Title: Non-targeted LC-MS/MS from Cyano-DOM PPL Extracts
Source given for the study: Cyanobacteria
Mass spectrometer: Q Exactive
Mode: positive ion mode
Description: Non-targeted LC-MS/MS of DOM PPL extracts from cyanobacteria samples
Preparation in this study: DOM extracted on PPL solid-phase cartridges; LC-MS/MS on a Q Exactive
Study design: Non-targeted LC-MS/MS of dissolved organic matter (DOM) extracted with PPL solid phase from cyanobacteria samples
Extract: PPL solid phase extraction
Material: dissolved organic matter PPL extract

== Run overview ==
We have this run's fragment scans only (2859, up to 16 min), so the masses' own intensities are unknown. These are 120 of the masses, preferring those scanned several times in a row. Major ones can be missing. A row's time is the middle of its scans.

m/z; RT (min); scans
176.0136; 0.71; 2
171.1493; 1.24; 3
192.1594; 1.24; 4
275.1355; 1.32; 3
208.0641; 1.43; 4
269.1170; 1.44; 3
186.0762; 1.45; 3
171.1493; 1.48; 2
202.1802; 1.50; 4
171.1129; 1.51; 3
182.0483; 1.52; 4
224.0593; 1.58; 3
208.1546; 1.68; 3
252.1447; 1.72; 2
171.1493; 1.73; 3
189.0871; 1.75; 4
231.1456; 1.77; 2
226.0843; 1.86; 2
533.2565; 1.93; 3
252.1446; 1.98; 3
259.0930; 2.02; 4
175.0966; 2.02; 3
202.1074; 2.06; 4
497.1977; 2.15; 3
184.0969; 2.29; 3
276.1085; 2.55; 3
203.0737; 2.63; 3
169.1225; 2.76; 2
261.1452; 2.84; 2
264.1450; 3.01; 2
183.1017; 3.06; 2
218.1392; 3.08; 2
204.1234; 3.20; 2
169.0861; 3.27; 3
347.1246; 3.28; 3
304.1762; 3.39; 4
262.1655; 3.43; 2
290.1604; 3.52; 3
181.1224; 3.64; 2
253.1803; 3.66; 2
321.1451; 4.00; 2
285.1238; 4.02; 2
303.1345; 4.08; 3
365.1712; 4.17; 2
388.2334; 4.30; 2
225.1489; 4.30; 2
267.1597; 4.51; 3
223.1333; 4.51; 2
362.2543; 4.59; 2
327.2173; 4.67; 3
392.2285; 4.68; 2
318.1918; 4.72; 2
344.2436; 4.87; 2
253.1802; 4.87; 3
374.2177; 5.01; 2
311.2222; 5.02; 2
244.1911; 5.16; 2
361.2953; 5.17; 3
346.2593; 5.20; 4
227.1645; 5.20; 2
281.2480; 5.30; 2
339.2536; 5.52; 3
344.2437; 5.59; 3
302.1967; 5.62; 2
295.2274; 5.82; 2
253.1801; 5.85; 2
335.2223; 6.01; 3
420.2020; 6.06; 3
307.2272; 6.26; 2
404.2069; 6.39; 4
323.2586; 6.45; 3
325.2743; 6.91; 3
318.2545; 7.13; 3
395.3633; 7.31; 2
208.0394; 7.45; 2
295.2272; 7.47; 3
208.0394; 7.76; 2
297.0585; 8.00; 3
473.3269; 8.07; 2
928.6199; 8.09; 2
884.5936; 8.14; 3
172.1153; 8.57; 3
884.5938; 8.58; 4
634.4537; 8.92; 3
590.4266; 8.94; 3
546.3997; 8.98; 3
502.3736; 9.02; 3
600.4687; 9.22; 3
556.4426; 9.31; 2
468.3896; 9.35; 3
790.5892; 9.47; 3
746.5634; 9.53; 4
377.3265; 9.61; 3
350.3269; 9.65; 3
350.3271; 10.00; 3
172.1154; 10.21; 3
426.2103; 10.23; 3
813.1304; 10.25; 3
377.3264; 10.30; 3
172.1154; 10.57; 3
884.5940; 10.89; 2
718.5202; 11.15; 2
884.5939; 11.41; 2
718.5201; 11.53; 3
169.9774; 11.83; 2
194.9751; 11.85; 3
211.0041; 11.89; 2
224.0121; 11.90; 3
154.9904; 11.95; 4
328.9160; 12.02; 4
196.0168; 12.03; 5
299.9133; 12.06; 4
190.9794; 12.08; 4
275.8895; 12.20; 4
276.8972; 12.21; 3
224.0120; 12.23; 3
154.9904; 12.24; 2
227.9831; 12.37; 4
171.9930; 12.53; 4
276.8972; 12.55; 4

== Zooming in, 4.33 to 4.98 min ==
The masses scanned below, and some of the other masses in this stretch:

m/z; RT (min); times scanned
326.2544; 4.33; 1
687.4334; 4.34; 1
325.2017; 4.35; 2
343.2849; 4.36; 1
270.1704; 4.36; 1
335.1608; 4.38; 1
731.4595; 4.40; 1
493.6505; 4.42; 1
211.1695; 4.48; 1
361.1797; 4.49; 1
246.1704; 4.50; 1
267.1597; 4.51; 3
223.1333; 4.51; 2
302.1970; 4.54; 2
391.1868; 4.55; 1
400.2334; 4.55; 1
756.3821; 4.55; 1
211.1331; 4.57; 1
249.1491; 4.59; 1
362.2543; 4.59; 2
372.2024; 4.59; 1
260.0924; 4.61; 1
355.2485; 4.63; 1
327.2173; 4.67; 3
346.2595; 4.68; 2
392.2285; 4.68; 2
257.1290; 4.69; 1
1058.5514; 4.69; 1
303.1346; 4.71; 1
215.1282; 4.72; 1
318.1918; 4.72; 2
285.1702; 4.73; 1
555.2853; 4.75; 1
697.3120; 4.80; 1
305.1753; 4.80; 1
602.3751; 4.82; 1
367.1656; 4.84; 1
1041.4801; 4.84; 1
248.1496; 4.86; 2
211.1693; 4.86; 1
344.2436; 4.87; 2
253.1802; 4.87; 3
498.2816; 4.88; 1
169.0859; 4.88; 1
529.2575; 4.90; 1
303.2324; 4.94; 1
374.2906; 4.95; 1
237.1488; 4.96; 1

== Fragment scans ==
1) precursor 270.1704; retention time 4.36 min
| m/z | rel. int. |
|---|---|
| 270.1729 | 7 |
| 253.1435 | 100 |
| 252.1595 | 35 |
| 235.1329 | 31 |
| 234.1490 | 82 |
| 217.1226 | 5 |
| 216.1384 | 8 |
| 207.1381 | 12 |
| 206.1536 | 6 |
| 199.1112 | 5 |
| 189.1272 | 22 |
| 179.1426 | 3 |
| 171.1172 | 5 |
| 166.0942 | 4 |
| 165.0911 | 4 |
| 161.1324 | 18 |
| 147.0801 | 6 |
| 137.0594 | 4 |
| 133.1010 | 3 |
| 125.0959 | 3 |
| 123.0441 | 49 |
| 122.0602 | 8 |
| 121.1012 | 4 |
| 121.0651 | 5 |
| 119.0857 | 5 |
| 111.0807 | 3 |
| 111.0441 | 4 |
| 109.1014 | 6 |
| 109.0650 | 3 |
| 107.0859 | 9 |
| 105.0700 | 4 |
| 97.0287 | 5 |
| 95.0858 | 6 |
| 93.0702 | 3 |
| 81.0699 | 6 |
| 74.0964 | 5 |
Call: Assigned ions: 253.1435 C14H21O4+, 234.1490 C14H20NO2+. Likely formula C14H23NO4 ([M+H]+, ion C14H24NO4+). (p = 0.89)

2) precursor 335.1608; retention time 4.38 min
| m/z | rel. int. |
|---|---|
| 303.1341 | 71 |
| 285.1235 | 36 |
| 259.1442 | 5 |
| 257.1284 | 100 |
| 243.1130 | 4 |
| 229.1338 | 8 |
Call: Fragments: 303.1341 C16H19N2O4+, 285.1235 C16H17N2O3+, 259.1442 C15H19N2O2+, 257.1284 C15H17N2O2+, 243.1130 C14H15N2O2+, 229.1338 C14H17N2O+. Likely formula C17H22N2O5 ([M+H]+, ion C17H23N2O5+). (p = 0.86)

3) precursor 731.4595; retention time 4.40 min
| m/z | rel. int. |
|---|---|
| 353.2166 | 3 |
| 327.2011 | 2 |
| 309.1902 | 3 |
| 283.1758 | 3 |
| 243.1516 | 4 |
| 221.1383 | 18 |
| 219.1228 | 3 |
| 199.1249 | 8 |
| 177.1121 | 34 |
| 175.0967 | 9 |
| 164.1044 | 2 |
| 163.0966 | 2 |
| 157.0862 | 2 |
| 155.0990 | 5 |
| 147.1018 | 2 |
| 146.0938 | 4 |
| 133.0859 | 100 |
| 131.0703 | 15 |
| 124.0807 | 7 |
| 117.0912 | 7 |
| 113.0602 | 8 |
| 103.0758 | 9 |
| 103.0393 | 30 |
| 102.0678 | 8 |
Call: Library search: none. Formula: undetermined. By mass alone: 117.0912 C6H13O2+, 113.0602 C6H9O2+, 103.0758 C5H11O2+, 103.0393 C4H7O3+.

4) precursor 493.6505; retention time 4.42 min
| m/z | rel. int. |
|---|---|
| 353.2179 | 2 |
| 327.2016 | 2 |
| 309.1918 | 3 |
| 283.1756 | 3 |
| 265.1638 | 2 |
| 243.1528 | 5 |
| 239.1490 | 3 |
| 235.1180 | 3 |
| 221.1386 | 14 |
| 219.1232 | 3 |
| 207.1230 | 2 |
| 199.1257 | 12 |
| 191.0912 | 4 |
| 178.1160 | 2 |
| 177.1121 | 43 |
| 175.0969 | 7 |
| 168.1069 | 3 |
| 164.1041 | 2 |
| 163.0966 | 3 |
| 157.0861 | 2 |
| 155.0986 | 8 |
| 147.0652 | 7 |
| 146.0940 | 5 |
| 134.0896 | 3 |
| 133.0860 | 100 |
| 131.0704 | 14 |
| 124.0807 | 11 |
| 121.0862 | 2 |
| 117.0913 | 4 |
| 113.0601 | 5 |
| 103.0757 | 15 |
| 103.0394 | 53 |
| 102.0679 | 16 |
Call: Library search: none. Formula: undetermined. By mass alone: 113.0601 C6H9O2+, 103.0757 C5H11O2+, 103.0394 C4H7O3+.

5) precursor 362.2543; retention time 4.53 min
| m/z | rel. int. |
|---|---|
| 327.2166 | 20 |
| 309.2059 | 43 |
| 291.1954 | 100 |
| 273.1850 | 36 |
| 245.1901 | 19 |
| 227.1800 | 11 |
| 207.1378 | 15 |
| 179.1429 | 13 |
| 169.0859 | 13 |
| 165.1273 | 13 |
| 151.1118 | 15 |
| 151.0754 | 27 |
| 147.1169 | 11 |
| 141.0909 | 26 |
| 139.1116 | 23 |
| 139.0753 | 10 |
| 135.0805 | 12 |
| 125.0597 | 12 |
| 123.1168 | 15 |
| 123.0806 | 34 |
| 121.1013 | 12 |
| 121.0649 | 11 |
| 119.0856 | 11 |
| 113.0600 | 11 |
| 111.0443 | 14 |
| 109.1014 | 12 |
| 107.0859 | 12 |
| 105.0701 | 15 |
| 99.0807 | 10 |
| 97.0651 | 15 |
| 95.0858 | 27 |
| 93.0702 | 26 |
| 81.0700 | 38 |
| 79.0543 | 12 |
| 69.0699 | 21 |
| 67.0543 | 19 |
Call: Peaks explained: 309.2059 C18H29O4+, 291.1954 C18H27O3+, 81.0700 C6H9+. Likely formula C18H32O6 ([M+NH4]+, ion C18H36NO6+). (p = 0.99).
Candidates for C18H32O6 [M+NH4]+, with the chance of each: delta14-10-PhytoF, CCC(O)C=CC1OC(C(O)CCCCCCCC(=O)O)CC1O: 0.07; delta14-9-PhytoF, CCC(O)C=CC(O)C1CC(O)C(CCCCCCCC(=O)O)O1: 0.05; delta10-13-PhytoF, CCC1OC(C(O)C=CC(O)CCCCCCCC(=O)O)CC1O: 0.03; other: 0.85

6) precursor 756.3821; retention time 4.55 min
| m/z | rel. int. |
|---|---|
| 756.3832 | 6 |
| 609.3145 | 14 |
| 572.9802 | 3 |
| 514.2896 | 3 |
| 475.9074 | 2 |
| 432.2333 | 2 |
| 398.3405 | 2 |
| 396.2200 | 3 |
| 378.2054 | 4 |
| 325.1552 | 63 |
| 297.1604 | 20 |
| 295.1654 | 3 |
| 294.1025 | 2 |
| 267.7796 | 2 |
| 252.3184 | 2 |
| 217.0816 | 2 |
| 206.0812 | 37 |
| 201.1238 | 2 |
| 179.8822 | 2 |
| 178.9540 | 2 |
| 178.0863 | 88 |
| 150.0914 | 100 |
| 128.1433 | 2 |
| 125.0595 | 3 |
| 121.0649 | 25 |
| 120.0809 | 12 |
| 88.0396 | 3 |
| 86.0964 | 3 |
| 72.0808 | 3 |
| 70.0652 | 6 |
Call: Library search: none. Formula: undetermined. By mass alone: 120.0809 C8H10N+, 70.0652 C4H8N+.

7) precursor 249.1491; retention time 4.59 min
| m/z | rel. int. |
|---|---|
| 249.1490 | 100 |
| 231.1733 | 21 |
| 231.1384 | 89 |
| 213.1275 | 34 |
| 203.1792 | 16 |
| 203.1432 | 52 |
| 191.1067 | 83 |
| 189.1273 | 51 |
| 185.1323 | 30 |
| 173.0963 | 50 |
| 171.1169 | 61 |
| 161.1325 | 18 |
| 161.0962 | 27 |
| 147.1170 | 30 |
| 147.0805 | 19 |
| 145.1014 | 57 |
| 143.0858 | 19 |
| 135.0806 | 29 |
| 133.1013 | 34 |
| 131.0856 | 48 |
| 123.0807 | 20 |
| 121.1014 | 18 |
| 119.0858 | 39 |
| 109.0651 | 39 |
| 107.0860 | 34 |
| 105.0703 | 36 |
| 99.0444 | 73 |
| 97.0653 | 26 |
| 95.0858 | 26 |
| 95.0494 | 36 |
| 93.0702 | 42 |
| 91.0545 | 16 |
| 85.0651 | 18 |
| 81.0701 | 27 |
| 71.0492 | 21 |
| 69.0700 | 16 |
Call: Ion formula C15H21O3+; adduct and structure open. A better scan would help confirm this. (p = 0.98)

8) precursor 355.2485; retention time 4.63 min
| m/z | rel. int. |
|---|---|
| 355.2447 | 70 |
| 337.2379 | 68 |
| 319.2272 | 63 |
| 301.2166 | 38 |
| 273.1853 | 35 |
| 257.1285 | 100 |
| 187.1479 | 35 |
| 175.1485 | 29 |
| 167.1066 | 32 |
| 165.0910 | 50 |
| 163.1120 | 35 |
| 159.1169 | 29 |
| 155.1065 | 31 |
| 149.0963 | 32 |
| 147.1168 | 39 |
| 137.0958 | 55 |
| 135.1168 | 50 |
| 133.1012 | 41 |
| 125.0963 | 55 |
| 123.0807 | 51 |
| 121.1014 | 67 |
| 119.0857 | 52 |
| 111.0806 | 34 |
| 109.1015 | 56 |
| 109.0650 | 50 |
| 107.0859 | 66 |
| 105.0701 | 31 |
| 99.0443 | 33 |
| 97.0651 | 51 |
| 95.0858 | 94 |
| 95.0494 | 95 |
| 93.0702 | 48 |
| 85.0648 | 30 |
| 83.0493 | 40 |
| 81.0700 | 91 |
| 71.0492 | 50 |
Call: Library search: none. Formula: undetermined. Precursor loses H2O to 337.2379, 2 H2O to 319.2272, 3 H2O to 301.2166. By mass alone: 121.1014 C9H13+, 107.0859 C8H11+, 95.0858 C7H11+, 95.0494 C6H7O+, 81.0700 C6H9+.

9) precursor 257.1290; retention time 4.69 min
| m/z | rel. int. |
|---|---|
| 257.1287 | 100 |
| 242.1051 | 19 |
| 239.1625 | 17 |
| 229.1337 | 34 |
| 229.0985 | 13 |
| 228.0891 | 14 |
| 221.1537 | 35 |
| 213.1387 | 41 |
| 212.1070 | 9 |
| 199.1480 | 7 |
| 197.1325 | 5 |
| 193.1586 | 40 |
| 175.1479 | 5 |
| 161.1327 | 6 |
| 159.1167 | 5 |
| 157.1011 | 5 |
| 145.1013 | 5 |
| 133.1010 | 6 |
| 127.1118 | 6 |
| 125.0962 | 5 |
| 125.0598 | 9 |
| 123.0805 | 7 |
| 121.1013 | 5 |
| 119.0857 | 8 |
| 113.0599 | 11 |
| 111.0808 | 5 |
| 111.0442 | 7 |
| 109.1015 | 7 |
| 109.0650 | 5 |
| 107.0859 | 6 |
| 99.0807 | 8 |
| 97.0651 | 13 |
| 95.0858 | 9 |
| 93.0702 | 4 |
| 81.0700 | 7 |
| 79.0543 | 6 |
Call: Peaks explained: 229.1337 C14H17N2O+, 229.0985 C13H13N2O2+, 213.1387 C14H17N2+, 212.1070 C14H14NO+, 113.0599 C6H9O2+, 97.0651 C6H9O+. Tentative composition C15H17N2O2+. (p = 0.65)

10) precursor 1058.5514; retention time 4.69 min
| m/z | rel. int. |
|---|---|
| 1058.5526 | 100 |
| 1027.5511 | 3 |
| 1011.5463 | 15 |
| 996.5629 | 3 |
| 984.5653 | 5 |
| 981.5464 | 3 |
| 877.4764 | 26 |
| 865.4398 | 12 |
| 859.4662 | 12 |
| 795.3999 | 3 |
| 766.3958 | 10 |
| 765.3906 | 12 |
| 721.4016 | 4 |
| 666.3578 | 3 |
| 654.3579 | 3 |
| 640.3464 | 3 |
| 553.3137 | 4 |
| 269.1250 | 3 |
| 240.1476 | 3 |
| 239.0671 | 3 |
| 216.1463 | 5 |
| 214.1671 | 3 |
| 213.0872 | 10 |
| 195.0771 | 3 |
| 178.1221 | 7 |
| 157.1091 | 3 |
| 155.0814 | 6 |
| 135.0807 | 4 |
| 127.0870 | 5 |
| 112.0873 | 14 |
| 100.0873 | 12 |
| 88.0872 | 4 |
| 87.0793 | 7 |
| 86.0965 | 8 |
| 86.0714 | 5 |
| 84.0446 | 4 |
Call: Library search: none. Formula: undetermined. By mass alone: 135.0807 C9H11O+, 127.0870 C6H11N2O+, 88.0872 C3H10N3+, 86.0965 C5H12N+, 84.0446 C4H6NO+. Often a marker: 86.0965 (leucine or isoleucine immonium); isomers are possible.

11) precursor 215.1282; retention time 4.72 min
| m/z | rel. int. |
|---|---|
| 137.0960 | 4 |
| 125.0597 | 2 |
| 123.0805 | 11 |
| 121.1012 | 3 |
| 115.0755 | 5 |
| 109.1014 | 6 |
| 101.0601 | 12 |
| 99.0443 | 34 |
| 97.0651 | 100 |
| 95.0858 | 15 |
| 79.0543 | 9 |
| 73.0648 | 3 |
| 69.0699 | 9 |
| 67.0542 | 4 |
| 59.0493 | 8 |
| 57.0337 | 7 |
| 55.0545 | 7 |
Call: Assigned product ions: 123.0805 C8H11O+, 101.0601 C5H9O2+, 99.0443 C5H7O2+, 97.0651 C6H9O+, 95.0858 C7H11+, 79.0543 C6H7+. Likely formula C11H18O4 ([M+H]+, ion C11H19O4+). (p = 0.73)

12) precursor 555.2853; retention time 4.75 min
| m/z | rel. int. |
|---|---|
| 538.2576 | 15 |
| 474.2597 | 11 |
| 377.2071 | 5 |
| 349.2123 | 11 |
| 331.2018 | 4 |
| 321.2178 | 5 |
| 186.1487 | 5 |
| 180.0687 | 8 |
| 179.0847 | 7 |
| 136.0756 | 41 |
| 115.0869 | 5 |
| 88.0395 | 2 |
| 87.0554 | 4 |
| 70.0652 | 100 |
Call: Fragments: 538.2576 C26H40N3O7S+, 474.2597 C25H36N3O6+, 349.2123 C19H29N2O4+, 180.0687 C6H14NO3S+, 136.0756 C8H10NO+, 70.0652 C4H8N+. Tentative composition C26H43N4O7S+. (p = 0.90)

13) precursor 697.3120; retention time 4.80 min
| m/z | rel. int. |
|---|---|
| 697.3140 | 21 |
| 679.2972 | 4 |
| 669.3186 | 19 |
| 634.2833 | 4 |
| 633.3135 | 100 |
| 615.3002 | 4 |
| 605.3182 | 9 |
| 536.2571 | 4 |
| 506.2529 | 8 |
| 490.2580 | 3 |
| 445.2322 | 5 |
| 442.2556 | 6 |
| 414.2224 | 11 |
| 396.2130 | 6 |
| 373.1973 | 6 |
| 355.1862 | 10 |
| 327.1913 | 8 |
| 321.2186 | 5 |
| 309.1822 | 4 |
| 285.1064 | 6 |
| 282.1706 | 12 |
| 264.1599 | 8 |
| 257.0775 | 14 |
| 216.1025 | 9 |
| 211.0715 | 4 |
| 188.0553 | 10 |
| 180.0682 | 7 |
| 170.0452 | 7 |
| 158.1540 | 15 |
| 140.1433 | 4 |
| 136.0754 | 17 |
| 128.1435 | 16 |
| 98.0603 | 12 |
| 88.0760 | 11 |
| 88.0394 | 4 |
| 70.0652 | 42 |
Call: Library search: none. Formula: undetermined. Precursor loses CO to 669.3186. By mass alone: 128.1435 C8H18N+, 98.0603 C5H8NO+, 88.0760 C4H10NO+, 70.0652 C4H8N+. Often a marker: 70.0652 (proline immonium); isomers are possible.

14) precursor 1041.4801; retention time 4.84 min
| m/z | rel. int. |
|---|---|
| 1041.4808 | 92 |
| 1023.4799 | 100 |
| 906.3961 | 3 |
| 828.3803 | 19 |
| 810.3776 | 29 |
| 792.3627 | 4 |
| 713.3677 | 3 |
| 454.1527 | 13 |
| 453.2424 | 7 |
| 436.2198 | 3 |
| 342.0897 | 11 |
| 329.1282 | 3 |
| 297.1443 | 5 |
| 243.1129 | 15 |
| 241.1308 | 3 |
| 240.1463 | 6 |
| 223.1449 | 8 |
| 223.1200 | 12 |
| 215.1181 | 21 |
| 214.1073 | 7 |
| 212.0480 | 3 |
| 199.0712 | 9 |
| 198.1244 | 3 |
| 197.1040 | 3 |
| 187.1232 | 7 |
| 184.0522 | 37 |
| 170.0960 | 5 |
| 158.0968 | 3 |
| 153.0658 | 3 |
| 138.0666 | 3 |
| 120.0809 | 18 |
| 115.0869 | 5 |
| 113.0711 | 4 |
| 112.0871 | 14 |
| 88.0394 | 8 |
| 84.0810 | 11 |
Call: Fragments: 215.1181 C13H15N2O+, 184.0522 C9H11ClNO+, 120.0809 C8H10N+, 112.0871 C5H10N3+. Ion formula C49H70ClN10O13+; adduct and structure open. (p = 0.91)

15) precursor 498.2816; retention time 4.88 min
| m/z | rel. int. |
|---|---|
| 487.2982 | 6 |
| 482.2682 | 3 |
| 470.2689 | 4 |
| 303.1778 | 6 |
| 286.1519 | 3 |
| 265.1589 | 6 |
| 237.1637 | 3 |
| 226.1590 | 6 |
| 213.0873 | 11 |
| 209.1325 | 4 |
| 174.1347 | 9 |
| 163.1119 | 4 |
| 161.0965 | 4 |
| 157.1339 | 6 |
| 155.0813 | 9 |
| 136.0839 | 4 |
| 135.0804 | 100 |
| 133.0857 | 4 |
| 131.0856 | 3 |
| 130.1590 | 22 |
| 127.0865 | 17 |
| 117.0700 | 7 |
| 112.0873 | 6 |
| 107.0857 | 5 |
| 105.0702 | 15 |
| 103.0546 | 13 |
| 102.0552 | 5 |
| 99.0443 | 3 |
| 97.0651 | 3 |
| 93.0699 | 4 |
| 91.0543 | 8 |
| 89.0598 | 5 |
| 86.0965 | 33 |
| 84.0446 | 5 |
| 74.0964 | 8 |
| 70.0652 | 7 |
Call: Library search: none. Candidate ion formulas, none certain: C24H40N3O8+ 0.08. By mass alone: 174.1347 C6H16N5O+, 130.1590 C8H20N+, 105.0702 C8H9+, 103.0546 C8H7+, 86.0965 C5H12N+. Often a marker: 86.0965 (leucine or isoleucine immonium); isomers are possible.

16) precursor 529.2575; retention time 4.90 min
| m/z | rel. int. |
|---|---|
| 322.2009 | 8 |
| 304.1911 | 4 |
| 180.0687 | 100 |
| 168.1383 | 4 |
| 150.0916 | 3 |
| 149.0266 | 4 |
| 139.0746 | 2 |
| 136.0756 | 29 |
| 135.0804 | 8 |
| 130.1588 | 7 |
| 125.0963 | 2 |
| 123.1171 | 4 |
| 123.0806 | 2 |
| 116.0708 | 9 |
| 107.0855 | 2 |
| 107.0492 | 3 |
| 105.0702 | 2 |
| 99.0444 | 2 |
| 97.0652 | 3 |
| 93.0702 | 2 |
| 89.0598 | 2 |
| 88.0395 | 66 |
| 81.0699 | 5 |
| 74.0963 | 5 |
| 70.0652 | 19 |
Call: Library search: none. Formula: undetermined. By mass alone: 130.1588 C8H20N+, 116.0708 C5H10NO2+, 88.0395 C3H6NO2+, 70.0652 C4H8N+. Often a marker: 70.0652 (proline immonium); isomers are possible.

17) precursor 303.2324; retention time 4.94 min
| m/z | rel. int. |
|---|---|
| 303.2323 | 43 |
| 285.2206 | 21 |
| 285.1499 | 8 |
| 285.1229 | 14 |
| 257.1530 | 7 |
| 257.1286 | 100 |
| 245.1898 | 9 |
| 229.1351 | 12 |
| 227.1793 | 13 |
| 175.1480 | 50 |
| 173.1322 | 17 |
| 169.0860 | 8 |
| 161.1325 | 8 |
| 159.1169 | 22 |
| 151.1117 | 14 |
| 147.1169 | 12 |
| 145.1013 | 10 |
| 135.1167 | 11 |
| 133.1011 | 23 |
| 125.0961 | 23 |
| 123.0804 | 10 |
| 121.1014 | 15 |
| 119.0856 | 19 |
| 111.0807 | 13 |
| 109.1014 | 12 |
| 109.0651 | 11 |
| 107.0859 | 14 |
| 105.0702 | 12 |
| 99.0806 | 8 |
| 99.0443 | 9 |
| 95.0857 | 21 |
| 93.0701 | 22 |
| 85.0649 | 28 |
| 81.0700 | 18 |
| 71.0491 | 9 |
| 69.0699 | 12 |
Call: Fragments: 175.1480 C13H19+, 125.0961 C8H13O+, 85.0649 C5H9O+. Ion formula C20H31O2+; adduct and structure open. (p = 1.00)

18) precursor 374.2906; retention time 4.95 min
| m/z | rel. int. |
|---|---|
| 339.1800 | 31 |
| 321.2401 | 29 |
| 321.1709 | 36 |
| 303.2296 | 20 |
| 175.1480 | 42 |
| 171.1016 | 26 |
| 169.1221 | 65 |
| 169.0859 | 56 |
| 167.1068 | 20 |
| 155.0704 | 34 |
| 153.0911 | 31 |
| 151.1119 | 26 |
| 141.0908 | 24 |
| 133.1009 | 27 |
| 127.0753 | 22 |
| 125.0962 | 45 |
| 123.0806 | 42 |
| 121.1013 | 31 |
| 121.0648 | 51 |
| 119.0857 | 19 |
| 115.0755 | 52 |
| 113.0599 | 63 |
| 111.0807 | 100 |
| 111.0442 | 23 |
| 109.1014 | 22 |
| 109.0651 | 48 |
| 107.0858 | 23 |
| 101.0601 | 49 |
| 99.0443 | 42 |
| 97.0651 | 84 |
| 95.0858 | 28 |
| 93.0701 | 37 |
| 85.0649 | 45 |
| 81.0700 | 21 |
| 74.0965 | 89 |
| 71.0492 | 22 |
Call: Tentative composition C20H40NO5+. A better scan would help confirm this. (p = 0.89)

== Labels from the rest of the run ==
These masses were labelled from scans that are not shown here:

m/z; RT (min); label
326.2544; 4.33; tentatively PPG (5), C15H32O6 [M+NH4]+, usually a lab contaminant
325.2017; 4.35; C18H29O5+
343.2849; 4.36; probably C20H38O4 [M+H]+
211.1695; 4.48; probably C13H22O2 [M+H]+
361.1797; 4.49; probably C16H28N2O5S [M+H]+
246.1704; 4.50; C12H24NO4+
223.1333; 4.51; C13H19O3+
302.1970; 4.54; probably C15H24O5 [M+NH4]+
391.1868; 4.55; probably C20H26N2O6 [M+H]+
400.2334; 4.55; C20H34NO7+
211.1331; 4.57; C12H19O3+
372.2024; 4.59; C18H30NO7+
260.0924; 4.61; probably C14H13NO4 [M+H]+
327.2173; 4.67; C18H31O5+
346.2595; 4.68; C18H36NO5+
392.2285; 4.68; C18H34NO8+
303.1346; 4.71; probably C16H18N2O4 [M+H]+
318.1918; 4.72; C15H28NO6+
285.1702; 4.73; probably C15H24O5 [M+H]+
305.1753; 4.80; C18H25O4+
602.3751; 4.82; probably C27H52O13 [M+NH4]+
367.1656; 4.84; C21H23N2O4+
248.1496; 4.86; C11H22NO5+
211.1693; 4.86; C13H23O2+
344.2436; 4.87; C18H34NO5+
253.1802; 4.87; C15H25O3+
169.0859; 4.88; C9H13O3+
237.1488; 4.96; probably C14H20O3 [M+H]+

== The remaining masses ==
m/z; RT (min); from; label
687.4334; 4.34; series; probably an ethoxylated polymer, in a series 44.026 Da apart in neutral mass
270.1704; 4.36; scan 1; probably C14H23NO4 [M+H]+
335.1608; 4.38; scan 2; probably C17H22N2O5 [M+H]+
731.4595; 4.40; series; probably an ethoxylated polymer, in a series 44.026 Da apart in neutral mass
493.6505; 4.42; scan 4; unknown
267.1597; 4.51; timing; probably [M+H-H2O]+ of the molecule that gives 302.1970 (C15H24O5)
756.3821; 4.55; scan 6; unknown
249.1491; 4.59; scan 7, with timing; probably [M+H-2H2O]+ of the molecule that gives 302.1970 (C15H24O5)
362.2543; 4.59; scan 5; probably C18H32O6 [M+NH4]+
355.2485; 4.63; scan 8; unknown
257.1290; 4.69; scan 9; tentatively C15H17N2O2+
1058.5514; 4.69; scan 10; unknown
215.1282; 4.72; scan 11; probably C11H18O4 [M+H]+
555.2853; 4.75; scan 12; tentatively C26H43N4O7S+
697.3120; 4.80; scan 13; unknown
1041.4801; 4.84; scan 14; C49H70ClN10O13+
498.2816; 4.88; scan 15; unknown
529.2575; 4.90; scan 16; unknown
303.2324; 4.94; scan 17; C20H31O2+
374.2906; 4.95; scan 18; tentatively C20H40NO5+

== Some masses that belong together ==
- At 4.54 min, 3 masses probably come from one molecule, C15H24O5: 302.1970 [M+NH4]+, 267.1597 [M+H-H2O]+ and 249.1491 [M+H-2H2O]+.